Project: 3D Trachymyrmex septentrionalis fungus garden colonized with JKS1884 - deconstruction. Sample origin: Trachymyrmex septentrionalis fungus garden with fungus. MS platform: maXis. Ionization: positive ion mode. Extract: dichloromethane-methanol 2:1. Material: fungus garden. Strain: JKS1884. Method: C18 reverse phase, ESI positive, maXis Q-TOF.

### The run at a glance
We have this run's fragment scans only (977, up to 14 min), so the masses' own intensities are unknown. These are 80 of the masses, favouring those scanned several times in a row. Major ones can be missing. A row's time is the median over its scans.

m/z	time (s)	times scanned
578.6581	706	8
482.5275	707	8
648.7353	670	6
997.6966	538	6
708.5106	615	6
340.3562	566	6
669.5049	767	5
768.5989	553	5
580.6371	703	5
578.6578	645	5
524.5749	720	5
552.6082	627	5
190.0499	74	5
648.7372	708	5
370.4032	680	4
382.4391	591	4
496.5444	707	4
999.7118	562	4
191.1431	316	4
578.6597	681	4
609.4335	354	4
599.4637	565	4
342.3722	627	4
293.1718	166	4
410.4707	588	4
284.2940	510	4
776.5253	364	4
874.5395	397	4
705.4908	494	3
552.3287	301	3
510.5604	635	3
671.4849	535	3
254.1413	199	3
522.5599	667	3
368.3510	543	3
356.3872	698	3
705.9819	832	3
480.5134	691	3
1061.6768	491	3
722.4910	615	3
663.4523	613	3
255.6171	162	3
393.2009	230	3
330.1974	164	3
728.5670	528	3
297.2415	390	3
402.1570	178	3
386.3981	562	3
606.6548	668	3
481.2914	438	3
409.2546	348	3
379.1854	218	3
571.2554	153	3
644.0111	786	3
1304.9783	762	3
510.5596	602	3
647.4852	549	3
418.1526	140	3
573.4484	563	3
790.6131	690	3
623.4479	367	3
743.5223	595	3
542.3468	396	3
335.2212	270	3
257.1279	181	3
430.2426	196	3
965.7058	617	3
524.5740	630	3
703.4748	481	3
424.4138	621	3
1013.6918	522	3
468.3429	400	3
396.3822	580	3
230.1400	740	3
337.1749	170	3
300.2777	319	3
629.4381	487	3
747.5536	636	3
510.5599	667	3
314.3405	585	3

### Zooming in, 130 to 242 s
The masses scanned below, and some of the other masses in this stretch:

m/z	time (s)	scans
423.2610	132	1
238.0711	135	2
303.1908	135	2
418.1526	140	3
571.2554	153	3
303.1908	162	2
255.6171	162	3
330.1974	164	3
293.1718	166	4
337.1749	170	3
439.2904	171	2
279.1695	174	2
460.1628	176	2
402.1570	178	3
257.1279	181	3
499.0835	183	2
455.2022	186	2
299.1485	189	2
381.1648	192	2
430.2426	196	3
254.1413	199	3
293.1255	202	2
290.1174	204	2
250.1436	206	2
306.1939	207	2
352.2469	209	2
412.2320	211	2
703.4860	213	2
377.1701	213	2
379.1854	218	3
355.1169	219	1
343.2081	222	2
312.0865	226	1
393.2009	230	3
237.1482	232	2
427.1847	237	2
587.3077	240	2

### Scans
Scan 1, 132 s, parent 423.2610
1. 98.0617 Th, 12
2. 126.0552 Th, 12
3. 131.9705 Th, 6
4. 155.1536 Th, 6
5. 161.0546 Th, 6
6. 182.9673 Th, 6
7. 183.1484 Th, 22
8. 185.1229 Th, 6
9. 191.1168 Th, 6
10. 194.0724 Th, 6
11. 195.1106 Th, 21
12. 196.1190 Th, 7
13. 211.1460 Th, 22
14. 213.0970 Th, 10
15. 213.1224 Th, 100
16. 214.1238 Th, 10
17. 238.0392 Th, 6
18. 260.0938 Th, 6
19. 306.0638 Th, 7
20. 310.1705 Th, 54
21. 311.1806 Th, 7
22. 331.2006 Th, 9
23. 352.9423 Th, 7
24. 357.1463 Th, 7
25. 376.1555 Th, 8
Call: Composition C21H35N4O5+; not identified further. A better scan would help confirm this.

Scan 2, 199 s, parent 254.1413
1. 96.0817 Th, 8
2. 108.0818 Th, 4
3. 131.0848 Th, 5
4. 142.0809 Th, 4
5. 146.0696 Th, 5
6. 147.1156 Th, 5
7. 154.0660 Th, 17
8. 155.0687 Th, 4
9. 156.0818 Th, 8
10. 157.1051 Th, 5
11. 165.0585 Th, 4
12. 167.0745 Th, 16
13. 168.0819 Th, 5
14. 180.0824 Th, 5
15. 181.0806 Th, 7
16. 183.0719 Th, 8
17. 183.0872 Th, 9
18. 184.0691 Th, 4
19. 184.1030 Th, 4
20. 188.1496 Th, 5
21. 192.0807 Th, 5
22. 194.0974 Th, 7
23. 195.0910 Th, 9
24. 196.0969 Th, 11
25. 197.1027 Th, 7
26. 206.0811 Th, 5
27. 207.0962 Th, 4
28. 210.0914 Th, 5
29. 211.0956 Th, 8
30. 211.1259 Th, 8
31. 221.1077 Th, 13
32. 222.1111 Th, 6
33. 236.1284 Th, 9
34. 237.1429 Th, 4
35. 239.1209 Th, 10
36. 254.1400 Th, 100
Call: Fragments with one fitting formula: 108.0818 C7H10N+, 96.0817 C6H10N+.

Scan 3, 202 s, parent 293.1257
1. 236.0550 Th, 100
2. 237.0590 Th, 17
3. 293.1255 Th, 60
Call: Likely Quinolactacin A, CCC(C)C1N=C(O)c2c1n(C)c1ccccc1c2=O (C16H18N2O2, [M+Na]+).
Assigned peaks:
- 236.0550: C12H9N2NaO2+•
- 293.1255: C16H18N2NaO2+ (precursor)
Ranked candidates for C16H18N2O2 [M+Na]+:
- Quinolactacin A, CCC(C)C1N=C(O)c2c1n(C)c1ccccc1c2=O: 74%
- Quinolactacin E, CC(C)CC1NC(=O)c2c1n(C)c1ccccc1c2=O: 4%
- not listed: 22%

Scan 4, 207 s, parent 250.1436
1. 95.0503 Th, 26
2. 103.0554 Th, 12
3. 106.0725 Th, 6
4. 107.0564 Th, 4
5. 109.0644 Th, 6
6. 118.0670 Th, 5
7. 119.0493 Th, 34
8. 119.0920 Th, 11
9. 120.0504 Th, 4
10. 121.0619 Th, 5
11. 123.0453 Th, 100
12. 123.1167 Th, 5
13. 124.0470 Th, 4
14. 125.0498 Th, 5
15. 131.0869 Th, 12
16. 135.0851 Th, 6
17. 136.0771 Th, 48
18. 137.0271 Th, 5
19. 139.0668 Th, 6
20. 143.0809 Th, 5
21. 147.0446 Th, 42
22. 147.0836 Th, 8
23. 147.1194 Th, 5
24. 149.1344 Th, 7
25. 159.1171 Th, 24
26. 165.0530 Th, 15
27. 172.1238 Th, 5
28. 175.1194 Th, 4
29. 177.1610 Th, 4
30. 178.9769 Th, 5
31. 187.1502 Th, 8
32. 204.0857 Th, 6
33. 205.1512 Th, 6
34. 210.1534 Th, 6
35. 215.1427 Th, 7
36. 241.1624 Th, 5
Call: Composition C14H20NO3+; not identified further.

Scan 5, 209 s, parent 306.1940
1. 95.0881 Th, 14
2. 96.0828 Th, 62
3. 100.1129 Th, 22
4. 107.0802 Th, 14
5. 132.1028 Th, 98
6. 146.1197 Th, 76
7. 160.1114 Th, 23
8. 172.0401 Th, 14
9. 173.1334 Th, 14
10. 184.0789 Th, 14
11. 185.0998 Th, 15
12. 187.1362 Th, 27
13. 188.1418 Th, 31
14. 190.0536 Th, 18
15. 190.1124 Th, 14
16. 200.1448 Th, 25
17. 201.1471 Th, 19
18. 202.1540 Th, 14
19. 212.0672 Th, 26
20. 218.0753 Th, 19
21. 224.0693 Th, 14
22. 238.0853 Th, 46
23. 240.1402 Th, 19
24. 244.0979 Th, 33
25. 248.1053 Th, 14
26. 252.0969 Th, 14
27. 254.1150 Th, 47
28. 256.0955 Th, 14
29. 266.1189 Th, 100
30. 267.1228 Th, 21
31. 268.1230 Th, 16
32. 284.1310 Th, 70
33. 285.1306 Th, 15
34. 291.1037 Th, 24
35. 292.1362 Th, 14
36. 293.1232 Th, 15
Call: Fragments with one fitting formula: 173.1334 C13H17+, 160.1114 C11H14N+, 132.1028 C6H14NO2+, 100.1129 C6H14N+.

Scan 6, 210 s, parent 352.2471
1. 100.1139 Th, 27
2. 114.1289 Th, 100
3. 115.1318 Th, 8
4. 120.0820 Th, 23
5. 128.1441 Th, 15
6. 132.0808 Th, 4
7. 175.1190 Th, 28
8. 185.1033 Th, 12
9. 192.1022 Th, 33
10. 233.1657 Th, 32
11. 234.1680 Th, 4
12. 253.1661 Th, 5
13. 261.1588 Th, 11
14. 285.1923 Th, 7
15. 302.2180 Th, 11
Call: Ion formula probably C20H34NO4+. A better scan would help confirm this.
Assigned peaks:
- 192.1022: C11H14NO2+

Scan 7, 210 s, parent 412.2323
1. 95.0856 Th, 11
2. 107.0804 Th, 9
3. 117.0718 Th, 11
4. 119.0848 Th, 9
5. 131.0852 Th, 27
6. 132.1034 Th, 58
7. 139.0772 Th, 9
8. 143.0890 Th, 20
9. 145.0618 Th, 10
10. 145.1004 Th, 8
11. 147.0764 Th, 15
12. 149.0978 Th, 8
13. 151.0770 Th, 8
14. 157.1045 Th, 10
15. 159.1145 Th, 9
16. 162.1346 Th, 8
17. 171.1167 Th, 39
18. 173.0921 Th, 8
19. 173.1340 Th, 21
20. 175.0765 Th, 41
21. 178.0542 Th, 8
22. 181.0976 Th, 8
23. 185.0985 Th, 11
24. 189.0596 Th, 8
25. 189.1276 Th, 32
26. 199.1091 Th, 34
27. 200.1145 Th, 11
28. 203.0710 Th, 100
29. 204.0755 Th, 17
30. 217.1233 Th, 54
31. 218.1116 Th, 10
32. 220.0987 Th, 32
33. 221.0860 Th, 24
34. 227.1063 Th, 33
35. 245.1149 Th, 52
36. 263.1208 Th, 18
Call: Composition C21H34NO7+; not identified further. A better scan would help confirm this.

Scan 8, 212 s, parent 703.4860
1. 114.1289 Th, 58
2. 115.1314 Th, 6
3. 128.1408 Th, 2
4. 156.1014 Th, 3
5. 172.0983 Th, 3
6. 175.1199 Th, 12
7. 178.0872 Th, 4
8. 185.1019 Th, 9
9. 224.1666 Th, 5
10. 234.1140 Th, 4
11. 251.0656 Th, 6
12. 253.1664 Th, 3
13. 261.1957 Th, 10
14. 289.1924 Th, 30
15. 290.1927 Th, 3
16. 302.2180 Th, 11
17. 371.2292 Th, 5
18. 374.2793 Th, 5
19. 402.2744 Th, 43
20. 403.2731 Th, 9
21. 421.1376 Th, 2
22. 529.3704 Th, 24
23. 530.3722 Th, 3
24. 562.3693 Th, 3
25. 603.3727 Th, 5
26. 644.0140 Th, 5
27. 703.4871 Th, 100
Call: Ion formula probably C36H63N8O6+.
Assigned peaks:
- 114.1289: C7H16N+
- 156.1014: C8H14NO2+
- 175.1199: C6H15N4O2+
- 178.0872: C10H12NO2+
- 234.1140: C13H16NO3+
- 251.0656: C11H11N2O5+
- 261.1957: C16H25N2O+
- 289.1924: C17H25N2O2+
- 302.2180: C13H28N5O3+
- 529.3704: C25H49N6O6+
- 562.3693: C28H48N7O5+
- 703.4871: C36H63N8O6+ (precursor)
Ranked candidates for C36H62N8O6 [M+H]+:
- CCC(C)C(C(=O)NC(CCCN=C(N)N)C(=O)O)N(C)C(=O)C(CC(C)C)NC(=O)C(Cc1ccccc1)NC(=O)C(CC(C)C)N(C)C: 17%
- not listed: 83%

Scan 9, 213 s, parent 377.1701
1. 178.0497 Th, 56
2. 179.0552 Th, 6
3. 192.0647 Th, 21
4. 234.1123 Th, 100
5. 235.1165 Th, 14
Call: Ion C19H25N2O6+, likely [M+H]+ of C19H24N2O6; structure open.
Assigned peaks:
- 178.0497: C9H8NO3+
- 192.0647: C10H10NO3+
- 234.1123: C13H16NO3+
Ranked candidates for C19H24N2O6 [M+H]+:
- CC(C)CC(C(=O)N1CCCC1C(=O)O)N1Cc2c(O)cc(O)cc2C1=O (in silico): 18%
- not listed: 82%

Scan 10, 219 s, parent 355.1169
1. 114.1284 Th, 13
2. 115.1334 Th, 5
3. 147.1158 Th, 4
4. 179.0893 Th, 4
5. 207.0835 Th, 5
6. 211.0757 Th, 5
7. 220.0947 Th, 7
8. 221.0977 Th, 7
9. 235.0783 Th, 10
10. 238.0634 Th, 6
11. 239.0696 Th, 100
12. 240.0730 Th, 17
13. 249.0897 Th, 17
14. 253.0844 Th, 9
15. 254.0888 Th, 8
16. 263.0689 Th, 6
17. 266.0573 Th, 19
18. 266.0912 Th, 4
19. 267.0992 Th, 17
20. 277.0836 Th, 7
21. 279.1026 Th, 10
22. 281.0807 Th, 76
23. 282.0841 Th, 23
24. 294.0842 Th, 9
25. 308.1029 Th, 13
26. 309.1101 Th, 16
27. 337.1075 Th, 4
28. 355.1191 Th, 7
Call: Ion C20H19O6+, likely [M+H]+ of C20H18O6; structure open.
Assigned peaks:
- 211.0757: C14H11O2+
- 221.0977: C16H13O+
- 239.0696: C15H11O3+
- 266.0573: C16H10O4+•
- 279.1026: C18H15O3+ loss of C2H4O3
- 281.0807: C17H13O4+ loss of C3H6O2
- 337.1075: C20H17O5+ loss of H2O
- 355.1191: C20H19O6+ (precursor)
Ranked candidates for C20H18O6 [M+H]+:
- Viridiol, COC1C(O)c2coc3c2C(C)(c2ccc4c(c2C3=O)CCC4=O)C1O: 38%
- B-norviridiol lactone, COC1C(O)c2coc(=O)c3c2C(C)(c2ccc4c(c2-3)CCC4=O)C1O: 6%
- not listed: 56%

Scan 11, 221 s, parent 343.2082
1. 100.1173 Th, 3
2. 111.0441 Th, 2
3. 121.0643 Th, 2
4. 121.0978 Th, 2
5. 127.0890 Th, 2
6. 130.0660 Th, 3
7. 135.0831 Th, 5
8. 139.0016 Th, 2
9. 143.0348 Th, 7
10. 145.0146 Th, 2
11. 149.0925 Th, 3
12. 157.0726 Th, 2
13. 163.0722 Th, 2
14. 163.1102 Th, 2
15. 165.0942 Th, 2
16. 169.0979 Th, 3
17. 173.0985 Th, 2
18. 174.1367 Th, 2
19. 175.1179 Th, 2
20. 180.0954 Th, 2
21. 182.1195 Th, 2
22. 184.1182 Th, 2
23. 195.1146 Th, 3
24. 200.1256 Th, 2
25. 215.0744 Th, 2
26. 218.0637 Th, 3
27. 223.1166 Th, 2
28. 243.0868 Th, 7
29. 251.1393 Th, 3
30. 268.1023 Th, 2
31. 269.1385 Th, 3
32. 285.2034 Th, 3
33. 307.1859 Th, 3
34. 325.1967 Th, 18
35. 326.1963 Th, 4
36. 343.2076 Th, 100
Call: Ion formula probably C16H32NaO6+. A better scan would help confirm this.

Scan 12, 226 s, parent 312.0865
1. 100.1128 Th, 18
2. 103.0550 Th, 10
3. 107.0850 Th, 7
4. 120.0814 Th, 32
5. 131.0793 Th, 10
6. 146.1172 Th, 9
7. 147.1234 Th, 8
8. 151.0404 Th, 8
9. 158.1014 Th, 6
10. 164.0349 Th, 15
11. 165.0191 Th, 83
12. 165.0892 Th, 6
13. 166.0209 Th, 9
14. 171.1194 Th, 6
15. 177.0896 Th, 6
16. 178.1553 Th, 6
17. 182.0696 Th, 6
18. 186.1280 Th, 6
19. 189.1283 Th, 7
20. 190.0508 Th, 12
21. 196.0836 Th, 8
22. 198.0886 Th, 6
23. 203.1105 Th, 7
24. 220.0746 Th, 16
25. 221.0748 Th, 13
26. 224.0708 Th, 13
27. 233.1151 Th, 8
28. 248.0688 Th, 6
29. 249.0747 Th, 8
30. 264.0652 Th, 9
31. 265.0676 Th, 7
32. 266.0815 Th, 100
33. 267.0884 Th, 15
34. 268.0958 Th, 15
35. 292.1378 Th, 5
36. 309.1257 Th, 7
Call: Ion C17H14NO5+, likely [M+H]+ of C17H13NO5; structure open.
Assigned peaks:
- 103.0550: C8H7+
- 164.0349: C8H6NO3+
- 165.0191: C8H5O4+
- 190.0508: C10H8NO3+
- 224.0708: C14H10NO2+ loss of C3H4O3
- 264.0652: C16H10NO3+ loss of CH4O2
- 266.0815: C16H12NO3+ loss of CH2O2
- 267.0884: C16H13NO3+•
- 268.0958: C16H14NO3+ loss of CO2

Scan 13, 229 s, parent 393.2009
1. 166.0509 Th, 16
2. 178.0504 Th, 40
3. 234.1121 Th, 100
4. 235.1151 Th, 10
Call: Ion formula probably C20H29N2O6+.
Assigned peaks:
- 166.0509: C8H8NO3+
- 178.0504: C9H8NO3+
- 234.1121: C13H16NO3+

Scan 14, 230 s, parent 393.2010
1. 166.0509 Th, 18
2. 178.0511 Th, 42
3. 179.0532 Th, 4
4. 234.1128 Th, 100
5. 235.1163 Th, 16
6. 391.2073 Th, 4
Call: Ion formula probably C20H29N2O6+.
Assigned peaks:
- 166.0509: C8H8NO3+
- 178.0511: C9H8NO3+
- 234.1128: C13H16NO3+

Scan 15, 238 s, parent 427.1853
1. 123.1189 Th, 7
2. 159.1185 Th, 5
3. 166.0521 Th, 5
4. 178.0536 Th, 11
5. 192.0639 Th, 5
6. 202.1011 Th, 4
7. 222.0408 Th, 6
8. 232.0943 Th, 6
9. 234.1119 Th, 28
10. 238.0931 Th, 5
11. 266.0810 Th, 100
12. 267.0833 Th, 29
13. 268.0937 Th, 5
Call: Ion formula probably C23H27N2O6+.
Assigned peaks:
- 222.0408: C10H8NO5+
- 234.1119: C13H16NO3+
- 266.0810: C16H12NO3+
Ranked candidates for C23H26N2O6 [M+H]+:
- CC(CCCCCO[N+](=O)[O-])C(C)c1cc(O)c2c(-c3ccncc3)cc(=O)oc2c1: 10%
- not listed: 90%

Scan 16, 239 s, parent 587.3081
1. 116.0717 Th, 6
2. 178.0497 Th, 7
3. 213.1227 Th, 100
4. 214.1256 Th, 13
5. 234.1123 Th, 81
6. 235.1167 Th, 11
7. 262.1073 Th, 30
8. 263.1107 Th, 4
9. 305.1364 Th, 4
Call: Ion formula probably C30H43N4O8+. Another ion of the same compound would help confirm this.
Assigned peaks:
- 116.0717: C5H10NO2+
- 178.0497: C9H8NO3+
- 213.1227: C10H17N2O3+
- 234.1123: C13H16NO3+
- 262.1073: C14H16NO4+
- 305.1364: C12H21N2O7+

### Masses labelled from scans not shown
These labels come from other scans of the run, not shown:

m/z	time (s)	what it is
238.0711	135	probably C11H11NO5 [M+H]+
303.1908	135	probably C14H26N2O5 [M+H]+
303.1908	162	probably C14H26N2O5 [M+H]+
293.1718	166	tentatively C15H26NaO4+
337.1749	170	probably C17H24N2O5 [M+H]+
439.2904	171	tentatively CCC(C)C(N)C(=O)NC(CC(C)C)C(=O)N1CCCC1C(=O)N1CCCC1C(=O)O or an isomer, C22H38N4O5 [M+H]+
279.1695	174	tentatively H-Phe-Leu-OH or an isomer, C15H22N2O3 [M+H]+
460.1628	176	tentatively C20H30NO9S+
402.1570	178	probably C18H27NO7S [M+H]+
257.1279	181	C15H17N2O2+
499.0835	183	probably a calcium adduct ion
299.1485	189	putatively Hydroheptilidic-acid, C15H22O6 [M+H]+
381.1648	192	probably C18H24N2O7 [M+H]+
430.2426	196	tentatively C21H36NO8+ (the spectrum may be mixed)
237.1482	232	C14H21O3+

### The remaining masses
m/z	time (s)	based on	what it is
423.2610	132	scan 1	probably C21H35N4O5+
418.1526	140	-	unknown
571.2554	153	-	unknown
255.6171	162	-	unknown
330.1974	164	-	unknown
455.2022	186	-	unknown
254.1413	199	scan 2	unknown
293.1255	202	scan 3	likely Quinolactacin A, C16H18N2O2 [M+Na]+
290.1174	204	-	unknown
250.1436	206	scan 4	probably C14H20NO3+
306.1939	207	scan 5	unknown
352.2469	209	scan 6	tentatively C20H34NO4+
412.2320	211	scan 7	probably C21H34NO7+
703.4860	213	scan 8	tentatively C36H63N8O6+
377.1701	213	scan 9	probably C19H24N2O6 [M+H]+
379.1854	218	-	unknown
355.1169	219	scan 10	probably C20H18O6 [M+H]+
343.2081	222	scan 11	tentatively C16H32NaO6+
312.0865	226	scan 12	probably C17H13NO5 [M+H]+
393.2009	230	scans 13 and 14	tentatively C20H29N2O6+
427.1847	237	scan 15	tentatively C23H27N2O6+
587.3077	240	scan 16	tentatively C30H43N4O8+